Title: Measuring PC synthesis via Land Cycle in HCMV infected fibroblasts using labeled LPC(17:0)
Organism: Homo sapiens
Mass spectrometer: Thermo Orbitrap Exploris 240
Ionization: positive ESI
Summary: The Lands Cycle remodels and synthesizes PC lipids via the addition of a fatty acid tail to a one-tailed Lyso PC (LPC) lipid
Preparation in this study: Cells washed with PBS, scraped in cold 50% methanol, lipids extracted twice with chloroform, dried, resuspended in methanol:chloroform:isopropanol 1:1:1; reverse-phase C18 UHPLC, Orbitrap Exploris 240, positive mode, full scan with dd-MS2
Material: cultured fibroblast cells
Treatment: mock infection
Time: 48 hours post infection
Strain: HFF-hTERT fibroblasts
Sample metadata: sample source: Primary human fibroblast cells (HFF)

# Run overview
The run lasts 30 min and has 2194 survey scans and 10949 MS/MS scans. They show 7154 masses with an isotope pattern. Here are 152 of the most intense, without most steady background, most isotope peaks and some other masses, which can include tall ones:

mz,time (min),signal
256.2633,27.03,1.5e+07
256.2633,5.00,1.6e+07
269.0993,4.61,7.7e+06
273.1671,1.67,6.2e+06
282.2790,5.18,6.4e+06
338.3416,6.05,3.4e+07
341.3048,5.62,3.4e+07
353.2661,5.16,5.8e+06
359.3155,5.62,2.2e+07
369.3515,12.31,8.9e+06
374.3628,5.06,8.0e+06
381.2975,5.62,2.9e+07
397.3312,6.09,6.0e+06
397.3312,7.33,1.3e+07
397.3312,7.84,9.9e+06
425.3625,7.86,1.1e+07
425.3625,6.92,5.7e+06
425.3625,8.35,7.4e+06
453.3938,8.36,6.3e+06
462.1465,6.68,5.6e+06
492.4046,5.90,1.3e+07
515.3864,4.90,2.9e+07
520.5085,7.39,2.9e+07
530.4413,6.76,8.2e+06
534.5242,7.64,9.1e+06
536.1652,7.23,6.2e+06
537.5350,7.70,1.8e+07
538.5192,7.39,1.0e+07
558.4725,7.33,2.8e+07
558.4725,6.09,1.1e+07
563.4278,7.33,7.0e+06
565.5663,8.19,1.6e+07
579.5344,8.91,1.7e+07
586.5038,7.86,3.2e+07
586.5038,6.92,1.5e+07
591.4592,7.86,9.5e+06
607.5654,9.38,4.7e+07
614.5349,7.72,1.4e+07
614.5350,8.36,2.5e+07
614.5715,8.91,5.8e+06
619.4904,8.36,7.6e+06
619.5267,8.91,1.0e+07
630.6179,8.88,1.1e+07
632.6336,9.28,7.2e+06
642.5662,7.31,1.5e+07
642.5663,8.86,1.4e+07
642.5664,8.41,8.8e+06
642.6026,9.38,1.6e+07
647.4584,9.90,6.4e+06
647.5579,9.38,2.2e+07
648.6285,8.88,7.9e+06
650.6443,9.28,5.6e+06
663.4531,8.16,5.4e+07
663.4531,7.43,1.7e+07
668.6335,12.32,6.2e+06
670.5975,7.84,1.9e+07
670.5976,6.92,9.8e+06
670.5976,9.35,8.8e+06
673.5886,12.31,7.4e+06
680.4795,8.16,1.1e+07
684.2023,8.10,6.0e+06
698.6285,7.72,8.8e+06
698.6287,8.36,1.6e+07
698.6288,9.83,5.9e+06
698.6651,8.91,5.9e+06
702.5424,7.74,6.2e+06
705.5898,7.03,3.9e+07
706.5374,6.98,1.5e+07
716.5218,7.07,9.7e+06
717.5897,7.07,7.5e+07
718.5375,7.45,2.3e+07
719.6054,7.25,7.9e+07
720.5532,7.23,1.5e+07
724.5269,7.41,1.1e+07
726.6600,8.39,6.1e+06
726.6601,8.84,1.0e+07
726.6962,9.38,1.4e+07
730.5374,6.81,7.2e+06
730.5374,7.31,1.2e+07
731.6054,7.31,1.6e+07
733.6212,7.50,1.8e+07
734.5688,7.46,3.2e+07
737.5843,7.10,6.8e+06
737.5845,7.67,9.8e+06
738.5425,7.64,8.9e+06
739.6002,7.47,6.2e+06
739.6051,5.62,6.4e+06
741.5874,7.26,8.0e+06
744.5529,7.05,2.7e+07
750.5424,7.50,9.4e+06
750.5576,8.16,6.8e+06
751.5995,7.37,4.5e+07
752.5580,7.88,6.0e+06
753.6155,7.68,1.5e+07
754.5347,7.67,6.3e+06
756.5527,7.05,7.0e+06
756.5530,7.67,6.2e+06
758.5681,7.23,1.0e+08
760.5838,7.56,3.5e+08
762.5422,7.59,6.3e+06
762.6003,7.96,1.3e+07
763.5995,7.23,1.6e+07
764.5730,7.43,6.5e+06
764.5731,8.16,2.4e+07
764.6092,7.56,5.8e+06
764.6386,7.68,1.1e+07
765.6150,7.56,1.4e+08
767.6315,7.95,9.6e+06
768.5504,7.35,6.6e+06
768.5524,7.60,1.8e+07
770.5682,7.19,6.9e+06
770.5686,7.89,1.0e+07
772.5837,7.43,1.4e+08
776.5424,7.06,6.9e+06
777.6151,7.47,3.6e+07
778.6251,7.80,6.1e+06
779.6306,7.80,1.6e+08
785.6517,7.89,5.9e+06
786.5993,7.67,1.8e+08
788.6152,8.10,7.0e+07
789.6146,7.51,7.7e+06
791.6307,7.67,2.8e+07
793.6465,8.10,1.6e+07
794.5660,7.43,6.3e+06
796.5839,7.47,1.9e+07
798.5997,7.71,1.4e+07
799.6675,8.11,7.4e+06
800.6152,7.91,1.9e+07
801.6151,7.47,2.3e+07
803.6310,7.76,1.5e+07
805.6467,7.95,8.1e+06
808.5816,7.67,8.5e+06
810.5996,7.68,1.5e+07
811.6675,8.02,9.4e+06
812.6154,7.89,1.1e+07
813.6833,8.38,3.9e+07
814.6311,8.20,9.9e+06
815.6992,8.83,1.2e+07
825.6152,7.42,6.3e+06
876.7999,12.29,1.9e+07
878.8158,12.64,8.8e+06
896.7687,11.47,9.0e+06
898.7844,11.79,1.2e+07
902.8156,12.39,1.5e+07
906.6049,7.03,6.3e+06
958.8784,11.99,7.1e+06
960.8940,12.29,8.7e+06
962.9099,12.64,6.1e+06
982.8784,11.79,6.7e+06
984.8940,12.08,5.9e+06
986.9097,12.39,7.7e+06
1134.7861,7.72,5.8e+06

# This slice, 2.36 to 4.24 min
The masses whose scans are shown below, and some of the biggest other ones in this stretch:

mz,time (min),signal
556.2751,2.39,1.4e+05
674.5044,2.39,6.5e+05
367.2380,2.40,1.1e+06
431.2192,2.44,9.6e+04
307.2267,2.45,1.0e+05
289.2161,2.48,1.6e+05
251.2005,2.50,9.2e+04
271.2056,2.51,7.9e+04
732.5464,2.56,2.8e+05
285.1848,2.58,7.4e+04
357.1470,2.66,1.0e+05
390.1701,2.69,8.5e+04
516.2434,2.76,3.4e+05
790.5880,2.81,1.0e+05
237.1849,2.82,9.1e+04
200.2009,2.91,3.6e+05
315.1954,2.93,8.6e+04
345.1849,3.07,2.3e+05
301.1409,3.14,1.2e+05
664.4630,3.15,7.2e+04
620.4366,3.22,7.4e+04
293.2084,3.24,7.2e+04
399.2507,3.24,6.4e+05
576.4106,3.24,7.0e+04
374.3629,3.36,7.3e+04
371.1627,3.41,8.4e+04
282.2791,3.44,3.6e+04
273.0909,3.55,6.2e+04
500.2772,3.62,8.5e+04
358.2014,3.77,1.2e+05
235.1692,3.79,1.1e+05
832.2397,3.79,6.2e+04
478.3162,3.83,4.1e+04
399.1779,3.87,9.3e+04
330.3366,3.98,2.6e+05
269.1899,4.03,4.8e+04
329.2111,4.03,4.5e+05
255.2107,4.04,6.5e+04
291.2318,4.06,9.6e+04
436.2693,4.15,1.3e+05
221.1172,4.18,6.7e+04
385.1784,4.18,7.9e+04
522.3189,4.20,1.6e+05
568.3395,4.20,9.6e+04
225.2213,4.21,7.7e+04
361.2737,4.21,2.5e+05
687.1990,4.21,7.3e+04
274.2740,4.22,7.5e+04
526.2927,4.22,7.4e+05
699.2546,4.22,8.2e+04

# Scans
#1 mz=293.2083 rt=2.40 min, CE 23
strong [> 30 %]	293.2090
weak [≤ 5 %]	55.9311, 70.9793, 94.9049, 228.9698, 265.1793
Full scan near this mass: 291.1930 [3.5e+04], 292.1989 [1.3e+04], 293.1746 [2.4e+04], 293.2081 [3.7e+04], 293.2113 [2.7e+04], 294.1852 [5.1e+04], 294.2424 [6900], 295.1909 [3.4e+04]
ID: Composition C16H30NaO3+; not identified further. Another ion of the same compound would help confirm this. The spectrum may be mixed.

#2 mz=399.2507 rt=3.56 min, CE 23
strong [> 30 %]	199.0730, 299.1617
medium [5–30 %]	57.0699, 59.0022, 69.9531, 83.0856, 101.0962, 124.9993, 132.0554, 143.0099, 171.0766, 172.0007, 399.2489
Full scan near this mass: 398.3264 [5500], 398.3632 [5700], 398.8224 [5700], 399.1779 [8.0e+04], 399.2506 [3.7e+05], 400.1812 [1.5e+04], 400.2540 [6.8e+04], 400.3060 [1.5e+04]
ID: Level 2: Tri(butoxyethyl)phosphate | C18H39O7P | [M+H]+ | C(C)CCOCCOP(=O)(OCCOCCCC)OCCOCCCC. Belongs to Organic acids and derivatives > Organic phosphoric acids and derivatives.
Assigned peaks: 57.0699 = C4H9+ (piece *CCCC); 83.0856 = C6H11+; 101.0962 = C6H13O+ (piece *CCOCCCC); 124.9993 = C2H6O4P+; 143.0099 = C2H8O5P+; 199.0730 = C6H16O5P+; 299.1617 = C12H28O6P+ (piece *OP(=O)(OCCOCCCC)OCCOCCCC); 399.2489 = C18H40O7P+ precursor

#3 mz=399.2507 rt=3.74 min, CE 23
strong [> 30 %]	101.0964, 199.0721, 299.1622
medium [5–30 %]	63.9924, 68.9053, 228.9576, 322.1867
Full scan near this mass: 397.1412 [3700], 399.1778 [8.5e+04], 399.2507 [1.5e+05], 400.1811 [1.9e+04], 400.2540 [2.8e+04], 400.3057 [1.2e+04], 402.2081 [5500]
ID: Best structure, with high confidence: Tri(butoxyethyl)phosphate, CCCCOCCOP(=O)(OCCOCCCC)OCCOCCCC (C18H39O7P, [M+H]+). Class: Organic phosphoric acids and derivatives.
Assigned peaks: 101.0964 = C6H13O+ (piece *CCOCCCC); 199.0721 = C6H16O5P+; 299.1622 = C12H28O6P+ (piece *OP(=O)(OCCOCCCC)OCCOCCCC)
Candidates for C18H39O7P [M+H]+, with the chance of each: Tri(butoxyethyl)phosphate, CCCCOCCOP(=O)(OCCOCCCC)OCCOCCCC (0.91); other (0.09)

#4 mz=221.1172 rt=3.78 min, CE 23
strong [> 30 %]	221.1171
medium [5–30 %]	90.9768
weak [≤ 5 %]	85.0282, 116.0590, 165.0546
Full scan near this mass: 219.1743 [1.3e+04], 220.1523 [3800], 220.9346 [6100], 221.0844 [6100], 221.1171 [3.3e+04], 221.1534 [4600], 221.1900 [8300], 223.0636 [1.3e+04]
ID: Best ion formula, uncertain: C13H17O3+.

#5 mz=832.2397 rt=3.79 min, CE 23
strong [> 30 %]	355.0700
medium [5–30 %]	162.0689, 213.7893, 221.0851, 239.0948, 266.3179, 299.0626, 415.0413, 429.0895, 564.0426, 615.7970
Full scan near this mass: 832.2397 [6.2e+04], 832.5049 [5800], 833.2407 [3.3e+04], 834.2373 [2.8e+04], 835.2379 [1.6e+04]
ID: Reads as siloxane background ion.

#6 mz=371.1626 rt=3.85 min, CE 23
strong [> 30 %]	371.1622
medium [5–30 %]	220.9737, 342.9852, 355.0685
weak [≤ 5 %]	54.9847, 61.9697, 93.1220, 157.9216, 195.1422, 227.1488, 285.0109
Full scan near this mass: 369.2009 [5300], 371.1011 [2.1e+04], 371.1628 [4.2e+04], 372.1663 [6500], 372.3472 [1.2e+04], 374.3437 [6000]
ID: Reads as siloxane background ion. A better scan would help confirm this.

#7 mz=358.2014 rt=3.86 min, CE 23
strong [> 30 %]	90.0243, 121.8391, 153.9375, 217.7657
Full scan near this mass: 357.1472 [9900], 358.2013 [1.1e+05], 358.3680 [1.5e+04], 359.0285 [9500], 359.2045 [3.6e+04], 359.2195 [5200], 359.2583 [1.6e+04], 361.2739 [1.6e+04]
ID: Best ion formula, uncertain: C21H28NO4+. A better scan would help confirm this.

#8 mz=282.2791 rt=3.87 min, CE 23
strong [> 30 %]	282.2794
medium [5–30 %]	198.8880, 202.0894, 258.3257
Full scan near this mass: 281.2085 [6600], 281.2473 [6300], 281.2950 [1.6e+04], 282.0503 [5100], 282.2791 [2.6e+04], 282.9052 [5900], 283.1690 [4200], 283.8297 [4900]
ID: Best ion formula, uncertain: C18H36NO+.

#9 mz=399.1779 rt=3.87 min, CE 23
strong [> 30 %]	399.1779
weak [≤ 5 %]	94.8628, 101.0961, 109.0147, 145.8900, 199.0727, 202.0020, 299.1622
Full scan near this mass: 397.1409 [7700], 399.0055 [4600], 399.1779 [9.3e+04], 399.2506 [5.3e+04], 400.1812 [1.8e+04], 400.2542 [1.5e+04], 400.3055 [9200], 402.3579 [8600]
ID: Best ion formula, uncertain: C21H28NaO6+.
Assigned peaks: 101.0961 = C6H13O+; 199.0727 = C11H12NaO2+; 299.1622 = C17H24NaO3+; 399.1779 = C21H28NaO6+ precursor

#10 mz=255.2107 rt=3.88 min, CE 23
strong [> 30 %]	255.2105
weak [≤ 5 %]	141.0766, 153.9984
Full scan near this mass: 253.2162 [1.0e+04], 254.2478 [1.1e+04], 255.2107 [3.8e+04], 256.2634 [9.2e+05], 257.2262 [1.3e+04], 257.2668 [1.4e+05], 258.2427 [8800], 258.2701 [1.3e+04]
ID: Best ion formula, uncertain: C19H27+. Another ion of the same compound would help confirm this.

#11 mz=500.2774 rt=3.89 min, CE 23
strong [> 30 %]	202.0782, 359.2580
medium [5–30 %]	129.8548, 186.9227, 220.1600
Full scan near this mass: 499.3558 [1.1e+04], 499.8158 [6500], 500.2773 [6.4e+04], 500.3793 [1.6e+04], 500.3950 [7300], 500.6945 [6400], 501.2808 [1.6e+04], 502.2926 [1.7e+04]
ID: Level 3: LPE 20:5 | C25H42NO7P | [M+H]+.
Assigned peaks: 359.2580 = C23H35O3+

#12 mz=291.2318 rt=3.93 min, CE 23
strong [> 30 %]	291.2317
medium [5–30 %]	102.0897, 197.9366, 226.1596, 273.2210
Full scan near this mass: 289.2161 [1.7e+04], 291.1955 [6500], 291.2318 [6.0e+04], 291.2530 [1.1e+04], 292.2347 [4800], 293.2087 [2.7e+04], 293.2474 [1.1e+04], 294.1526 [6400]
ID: Best ion formula, uncertain: C19H31O2+.

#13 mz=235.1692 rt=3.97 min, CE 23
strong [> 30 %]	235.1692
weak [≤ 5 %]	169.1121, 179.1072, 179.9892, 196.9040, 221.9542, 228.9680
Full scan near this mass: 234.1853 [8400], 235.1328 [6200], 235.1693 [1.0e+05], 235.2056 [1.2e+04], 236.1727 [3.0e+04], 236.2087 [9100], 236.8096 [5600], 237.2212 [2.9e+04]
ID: Composition C15H23O2+; not identified further.

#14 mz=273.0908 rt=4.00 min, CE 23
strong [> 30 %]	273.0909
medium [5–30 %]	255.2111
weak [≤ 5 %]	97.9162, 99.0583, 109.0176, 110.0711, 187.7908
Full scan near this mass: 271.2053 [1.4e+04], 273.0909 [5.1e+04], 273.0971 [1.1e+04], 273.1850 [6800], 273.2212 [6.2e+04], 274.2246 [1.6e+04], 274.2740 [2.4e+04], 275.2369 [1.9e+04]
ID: Best ion formula, uncertain: C19H13O2+. A better scan would help confirm this. The spectrum may be mixed.

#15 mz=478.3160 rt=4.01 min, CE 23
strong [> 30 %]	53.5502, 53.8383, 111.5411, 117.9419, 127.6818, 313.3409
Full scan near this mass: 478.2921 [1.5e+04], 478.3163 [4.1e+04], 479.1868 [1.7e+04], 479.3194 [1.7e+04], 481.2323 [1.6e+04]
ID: Best ion formula, uncertain: C27H44NO6+. A better scan would help confirm this. Some main peaks are unassigned, so the spectrum may be mixed.

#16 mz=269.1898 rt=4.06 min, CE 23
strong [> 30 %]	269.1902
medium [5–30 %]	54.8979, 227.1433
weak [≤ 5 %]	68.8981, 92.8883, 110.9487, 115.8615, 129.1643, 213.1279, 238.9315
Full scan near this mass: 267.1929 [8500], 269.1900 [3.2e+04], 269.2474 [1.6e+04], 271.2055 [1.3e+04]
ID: Best ion formula, uncertain: C19H25O+.

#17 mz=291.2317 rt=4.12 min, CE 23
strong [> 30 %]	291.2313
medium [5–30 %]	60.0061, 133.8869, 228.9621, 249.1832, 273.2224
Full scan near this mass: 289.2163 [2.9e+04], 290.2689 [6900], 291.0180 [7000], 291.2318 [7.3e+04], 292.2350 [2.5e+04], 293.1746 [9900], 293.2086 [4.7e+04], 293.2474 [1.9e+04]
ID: Composition C19H31O2+; not identified further.

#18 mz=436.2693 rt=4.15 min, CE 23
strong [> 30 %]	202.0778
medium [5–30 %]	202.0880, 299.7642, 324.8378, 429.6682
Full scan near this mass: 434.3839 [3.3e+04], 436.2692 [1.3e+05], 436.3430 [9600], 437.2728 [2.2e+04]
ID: Best ion formula, uncertain: C24H38NO6+. A better scan would help confirm this.
Assigned peaks: 202.0778 = C16H10+•

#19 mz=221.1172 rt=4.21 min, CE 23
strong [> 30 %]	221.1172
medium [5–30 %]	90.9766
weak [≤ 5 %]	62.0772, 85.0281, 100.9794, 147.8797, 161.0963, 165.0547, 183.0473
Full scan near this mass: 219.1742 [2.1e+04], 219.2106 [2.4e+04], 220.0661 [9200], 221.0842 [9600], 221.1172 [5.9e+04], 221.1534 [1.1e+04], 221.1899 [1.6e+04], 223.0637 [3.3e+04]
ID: Best ion formula, uncertain: C13H17O3+. A better scan would help confirm this.

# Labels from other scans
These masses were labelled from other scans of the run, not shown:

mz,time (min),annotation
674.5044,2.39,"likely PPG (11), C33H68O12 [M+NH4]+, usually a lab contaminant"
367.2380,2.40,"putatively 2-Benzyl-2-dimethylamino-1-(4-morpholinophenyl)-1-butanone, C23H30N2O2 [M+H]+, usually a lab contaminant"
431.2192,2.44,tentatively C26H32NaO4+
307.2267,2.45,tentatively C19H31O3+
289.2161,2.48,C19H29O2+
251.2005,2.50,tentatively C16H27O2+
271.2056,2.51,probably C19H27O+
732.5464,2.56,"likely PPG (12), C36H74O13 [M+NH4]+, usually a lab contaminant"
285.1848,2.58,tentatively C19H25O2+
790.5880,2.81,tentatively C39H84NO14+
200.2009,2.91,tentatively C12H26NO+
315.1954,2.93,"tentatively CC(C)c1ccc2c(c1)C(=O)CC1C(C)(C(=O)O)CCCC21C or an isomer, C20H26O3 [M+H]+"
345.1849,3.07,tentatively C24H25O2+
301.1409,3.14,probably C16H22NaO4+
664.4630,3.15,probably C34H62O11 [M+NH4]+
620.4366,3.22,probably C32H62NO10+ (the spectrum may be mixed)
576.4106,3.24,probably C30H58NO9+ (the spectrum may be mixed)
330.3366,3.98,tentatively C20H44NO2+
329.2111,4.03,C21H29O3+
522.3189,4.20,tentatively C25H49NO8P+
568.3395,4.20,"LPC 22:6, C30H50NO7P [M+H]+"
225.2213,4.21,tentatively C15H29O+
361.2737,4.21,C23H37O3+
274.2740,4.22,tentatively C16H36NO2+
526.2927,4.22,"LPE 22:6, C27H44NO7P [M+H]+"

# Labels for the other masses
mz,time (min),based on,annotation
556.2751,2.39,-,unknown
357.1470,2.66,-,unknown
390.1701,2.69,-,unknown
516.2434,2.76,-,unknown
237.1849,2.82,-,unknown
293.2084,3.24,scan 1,probably C16H30NaO3+ (the spectrum may be mixed)
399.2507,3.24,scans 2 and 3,"putatively Tri(butoxyethyl)phosphate, C18H39O7P [M+H]+, usually a lab contaminant"
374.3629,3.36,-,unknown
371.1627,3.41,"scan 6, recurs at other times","probably a siloxane background ion (perhaps background, or a peak's tail)"
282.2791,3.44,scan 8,tentatively C18H36NO+
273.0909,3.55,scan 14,tentatively C19H13O2+ (the spectrum may be mixed)
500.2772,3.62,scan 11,"LPE 20:5, C25H42NO7P [M+H]+"
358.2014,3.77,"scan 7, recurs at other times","tentatively C21H28NO4+ (perhaps background, or a peak's tail)"
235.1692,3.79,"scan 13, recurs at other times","probably C15H23O2+ (perhaps background, or a peak's tail)"
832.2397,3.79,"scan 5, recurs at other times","probably a siloxane background ion (perhaps background, or a peak's tail)"
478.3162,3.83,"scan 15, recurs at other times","tentatively C27H44NO6+ (the spectrum may be mixed) (perhaps background, or a peak's tail)"
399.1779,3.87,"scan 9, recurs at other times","tentatively C21H28NaO6+ (perhaps background, or a peak's tail)"
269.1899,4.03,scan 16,tentatively C19H25O+
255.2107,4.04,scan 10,tentatively C19H27+
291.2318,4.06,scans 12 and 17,tentatively C19H31O2+
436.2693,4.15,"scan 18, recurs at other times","tentatively C24H38NO6+ (perhaps background, or a peak's tail)"
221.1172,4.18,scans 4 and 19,tentatively C13H17O3+
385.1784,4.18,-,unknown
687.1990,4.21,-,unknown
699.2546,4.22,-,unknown